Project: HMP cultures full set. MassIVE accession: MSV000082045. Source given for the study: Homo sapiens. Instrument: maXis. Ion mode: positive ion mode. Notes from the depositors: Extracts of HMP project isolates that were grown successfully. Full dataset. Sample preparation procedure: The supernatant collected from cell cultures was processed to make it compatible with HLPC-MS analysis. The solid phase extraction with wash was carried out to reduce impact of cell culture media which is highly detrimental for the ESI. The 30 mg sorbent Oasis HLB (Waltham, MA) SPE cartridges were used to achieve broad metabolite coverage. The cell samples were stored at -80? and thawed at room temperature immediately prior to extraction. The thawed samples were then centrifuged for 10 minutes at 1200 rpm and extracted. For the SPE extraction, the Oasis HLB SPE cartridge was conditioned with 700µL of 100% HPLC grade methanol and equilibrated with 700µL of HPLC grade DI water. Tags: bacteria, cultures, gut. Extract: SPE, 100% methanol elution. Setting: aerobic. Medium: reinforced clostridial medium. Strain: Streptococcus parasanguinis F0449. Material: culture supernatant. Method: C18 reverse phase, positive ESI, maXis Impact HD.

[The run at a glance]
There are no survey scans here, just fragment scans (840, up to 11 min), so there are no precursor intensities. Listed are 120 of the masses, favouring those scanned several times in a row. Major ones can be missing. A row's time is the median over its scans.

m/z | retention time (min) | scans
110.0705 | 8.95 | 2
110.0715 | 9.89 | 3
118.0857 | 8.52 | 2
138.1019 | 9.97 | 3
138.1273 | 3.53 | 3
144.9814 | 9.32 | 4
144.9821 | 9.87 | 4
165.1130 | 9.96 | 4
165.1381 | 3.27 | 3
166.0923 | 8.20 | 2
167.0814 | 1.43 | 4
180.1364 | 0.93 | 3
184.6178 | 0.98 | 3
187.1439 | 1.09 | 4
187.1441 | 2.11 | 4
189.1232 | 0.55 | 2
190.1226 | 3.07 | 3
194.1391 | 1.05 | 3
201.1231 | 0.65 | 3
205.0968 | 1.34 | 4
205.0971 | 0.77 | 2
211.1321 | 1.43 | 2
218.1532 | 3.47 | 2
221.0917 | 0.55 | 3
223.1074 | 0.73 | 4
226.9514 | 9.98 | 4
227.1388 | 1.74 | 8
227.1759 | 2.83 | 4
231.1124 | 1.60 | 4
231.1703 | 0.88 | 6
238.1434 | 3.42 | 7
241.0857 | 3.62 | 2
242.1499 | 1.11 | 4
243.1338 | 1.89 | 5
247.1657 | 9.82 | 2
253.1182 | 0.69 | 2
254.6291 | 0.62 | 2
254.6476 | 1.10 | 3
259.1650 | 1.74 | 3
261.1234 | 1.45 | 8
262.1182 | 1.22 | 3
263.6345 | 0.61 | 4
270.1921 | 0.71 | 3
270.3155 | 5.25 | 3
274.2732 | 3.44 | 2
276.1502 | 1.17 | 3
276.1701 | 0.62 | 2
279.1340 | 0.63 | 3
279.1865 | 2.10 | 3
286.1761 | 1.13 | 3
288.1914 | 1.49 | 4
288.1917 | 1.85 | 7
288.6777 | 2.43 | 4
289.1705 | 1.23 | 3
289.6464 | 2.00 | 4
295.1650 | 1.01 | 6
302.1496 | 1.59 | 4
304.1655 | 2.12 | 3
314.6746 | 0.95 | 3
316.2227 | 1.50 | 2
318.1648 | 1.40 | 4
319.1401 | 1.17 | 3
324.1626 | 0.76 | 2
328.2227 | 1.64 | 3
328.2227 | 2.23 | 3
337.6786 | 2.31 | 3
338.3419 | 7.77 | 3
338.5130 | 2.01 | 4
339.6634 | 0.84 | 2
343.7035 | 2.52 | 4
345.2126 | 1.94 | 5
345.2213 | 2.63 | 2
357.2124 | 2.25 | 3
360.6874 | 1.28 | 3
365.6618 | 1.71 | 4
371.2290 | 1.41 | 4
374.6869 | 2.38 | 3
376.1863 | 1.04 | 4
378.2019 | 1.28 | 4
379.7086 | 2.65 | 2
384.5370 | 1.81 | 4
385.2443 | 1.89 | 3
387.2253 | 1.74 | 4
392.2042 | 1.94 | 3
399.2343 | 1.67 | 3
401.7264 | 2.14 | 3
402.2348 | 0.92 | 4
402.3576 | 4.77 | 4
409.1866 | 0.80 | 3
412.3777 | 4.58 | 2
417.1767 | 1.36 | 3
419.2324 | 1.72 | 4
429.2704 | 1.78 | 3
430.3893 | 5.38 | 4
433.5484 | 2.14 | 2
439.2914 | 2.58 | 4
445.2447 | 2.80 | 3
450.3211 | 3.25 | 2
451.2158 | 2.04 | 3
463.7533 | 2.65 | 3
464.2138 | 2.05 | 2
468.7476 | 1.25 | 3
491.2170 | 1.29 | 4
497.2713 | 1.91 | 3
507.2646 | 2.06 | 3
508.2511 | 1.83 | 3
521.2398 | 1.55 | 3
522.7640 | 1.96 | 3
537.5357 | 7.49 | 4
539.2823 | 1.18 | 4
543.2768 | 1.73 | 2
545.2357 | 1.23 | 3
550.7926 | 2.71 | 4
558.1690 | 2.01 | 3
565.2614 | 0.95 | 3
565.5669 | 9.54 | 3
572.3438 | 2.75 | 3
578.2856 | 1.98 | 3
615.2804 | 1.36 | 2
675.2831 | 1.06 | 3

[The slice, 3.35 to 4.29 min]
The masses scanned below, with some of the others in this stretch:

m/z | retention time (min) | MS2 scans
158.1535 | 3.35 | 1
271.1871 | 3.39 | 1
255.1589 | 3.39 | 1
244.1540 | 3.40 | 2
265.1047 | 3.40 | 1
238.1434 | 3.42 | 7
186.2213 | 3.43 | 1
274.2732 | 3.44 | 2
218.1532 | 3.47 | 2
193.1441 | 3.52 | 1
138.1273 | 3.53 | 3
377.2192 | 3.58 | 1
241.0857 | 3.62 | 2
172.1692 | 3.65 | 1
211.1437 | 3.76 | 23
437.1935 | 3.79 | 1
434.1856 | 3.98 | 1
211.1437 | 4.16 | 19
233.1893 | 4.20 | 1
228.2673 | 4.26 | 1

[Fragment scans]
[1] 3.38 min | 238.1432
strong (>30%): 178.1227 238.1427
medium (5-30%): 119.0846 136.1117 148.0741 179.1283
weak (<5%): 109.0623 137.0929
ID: C13H20NO3+; most likely C13H19NO3 as [M+H]+. No structure assigned.
Annotated peaks: m/z 119.0846 C9H11+; m/z 136.1117 C9H14N+; m/z 148.0741 C9H10NO+; m/z 178.1227 C11H16NO+; m/z 238.1427 C13H20NO3+ (precursor)

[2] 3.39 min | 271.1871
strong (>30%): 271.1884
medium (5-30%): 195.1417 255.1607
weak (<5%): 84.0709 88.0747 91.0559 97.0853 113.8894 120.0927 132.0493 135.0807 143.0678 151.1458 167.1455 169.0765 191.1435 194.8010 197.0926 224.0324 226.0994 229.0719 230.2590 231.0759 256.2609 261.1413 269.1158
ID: Formula: undetermined. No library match.

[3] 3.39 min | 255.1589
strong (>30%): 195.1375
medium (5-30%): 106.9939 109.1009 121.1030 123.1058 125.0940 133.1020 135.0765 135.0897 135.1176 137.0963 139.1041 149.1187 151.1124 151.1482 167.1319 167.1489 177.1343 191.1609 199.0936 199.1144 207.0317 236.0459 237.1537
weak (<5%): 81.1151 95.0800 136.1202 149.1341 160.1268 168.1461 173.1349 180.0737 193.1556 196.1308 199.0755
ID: Tentative composition C14H23O4+.
Annotated peaks: m/z 109.1009 C8H13+; m/z 137.0963 C9H13O+; m/z 151.1482 C11H19+; m/z 195.1375 C12H19O2+

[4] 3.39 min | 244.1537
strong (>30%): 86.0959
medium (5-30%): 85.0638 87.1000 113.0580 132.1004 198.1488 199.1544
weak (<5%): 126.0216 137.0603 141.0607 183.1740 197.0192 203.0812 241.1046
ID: Ion formula C12H22NO4+; adduct and structure open. Likely class: Carboxylic acids and derivatives. A better scan would help confirm this.
Annotated peaks: m/z 85.0638 C5H9O+; m/z 86.0959 C5H12N+; m/z 132.1004 C6H14NO2+; m/z 198.1488 C11H20NO2+

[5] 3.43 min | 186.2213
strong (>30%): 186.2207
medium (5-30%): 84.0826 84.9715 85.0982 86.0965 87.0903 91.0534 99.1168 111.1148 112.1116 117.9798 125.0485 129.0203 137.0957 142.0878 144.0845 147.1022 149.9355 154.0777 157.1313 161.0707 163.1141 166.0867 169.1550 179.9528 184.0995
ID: Tentative composition C12H28N+.

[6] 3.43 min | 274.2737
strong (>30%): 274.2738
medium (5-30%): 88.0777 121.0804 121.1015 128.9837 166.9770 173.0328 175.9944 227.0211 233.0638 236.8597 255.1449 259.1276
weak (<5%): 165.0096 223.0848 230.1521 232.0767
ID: Tentative composition C16H36NO2+.

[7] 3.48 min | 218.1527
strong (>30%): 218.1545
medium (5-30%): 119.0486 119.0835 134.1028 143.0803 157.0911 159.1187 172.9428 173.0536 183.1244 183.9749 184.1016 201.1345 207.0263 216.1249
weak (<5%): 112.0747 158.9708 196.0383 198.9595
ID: Ion formula C14H20NO+; adduct and structure open. A better scan would help confirm this.

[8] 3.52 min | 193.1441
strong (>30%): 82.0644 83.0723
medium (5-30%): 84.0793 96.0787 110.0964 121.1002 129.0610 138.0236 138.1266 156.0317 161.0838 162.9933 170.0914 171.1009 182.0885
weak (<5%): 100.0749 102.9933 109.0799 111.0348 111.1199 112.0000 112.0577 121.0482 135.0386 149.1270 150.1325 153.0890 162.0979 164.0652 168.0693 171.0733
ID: Tentative composition C10H17N4+.
Annotated peaks: m/z 82.0644 C5H8N+; m/z 84.0793 C5H10N+; m/z 110.0964 C7H12N+; m/z 138.1266 C9H16N+

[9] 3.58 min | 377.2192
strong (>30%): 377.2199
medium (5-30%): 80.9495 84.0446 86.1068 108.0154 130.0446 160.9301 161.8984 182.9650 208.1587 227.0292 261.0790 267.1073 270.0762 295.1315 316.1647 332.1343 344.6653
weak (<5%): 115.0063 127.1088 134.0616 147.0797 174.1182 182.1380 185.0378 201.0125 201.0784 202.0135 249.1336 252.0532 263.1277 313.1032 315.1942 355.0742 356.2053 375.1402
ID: Tentative composition C22H30N2NaO2+. Another ion of the same compound would help confirm this.

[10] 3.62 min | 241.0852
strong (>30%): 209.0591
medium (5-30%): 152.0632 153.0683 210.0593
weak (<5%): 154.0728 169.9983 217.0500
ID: Ion formula C15H13O3+; adduct and structure open. A better scan would help confirm this.
Annotated peaks: m/z 153.0683 C12H9+; m/z 209.0591 C14H9O2+

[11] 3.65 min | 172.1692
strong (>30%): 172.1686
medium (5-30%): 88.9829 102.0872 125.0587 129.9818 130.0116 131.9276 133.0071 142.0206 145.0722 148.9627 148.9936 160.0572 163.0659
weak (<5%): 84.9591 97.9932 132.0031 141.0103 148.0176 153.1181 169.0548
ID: Tentative composition C10H22NO+.

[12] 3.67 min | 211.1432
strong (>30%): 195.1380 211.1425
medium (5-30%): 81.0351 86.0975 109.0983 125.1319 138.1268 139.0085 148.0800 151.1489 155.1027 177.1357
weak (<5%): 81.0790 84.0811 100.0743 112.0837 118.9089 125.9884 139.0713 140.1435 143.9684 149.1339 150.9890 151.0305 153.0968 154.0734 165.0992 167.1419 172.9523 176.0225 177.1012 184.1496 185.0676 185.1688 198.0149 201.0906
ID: Tentative composition C11H19N2O2+.

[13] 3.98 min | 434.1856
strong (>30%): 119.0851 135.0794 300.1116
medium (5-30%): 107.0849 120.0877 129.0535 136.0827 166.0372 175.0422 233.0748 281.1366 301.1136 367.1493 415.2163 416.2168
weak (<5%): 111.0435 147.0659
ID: Small ions: 119.0851 C9H11+, 107.0849 C8H11+. Formula: undetermined. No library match.

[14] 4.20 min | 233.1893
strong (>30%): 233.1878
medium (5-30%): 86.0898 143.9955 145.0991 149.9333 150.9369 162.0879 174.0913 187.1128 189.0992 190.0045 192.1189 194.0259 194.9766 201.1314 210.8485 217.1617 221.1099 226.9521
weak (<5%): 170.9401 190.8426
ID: Ion formula C16H25O+; adduct and structure open. A better scan would help confirm this.

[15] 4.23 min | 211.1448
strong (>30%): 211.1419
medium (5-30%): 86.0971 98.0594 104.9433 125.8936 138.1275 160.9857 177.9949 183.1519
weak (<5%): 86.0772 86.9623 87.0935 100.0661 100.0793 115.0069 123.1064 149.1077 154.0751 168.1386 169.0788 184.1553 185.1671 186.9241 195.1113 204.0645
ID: Ion formula C11H19N2O2+; adduct and structure open. A better scan would help confirm this.

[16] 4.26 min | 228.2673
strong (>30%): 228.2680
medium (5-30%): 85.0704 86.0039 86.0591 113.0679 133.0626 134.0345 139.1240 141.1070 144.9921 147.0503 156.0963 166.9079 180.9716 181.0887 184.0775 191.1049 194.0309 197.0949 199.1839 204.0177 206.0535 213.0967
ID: Tentative composition C15H34N+. A better scan would help confirm this.

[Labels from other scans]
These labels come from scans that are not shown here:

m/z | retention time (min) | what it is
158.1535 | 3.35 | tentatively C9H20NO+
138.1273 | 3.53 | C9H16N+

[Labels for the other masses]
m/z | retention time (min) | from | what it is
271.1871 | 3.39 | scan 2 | unlabelled
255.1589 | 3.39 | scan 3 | tentatively C14H23O4+
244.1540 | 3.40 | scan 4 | probably C12H22NO4+
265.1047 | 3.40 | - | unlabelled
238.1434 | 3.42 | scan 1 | probably C13H19NO3 [M+H]+
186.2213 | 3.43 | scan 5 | tentatively C12H28N+
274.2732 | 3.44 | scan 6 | tentatively C16H36NO2+
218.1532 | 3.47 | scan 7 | probably C14H20NO+
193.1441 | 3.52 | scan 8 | tentatively C10H17N4+
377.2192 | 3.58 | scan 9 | tentatively C22H30N2NaO2+
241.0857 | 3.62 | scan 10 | probably C15H13O3+
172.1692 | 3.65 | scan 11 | tentatively C10H22NO+
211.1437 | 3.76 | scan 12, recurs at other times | tentatively C11H19N2O2+ (perhaps background, or a peak's tail)
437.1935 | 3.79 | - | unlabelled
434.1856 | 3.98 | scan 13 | unlabelled
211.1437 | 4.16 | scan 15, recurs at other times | probably C11H19N2O2+ (perhaps background, or a peak's tail)
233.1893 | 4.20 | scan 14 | probably C16H25O+
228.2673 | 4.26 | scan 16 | tentatively C15H34N+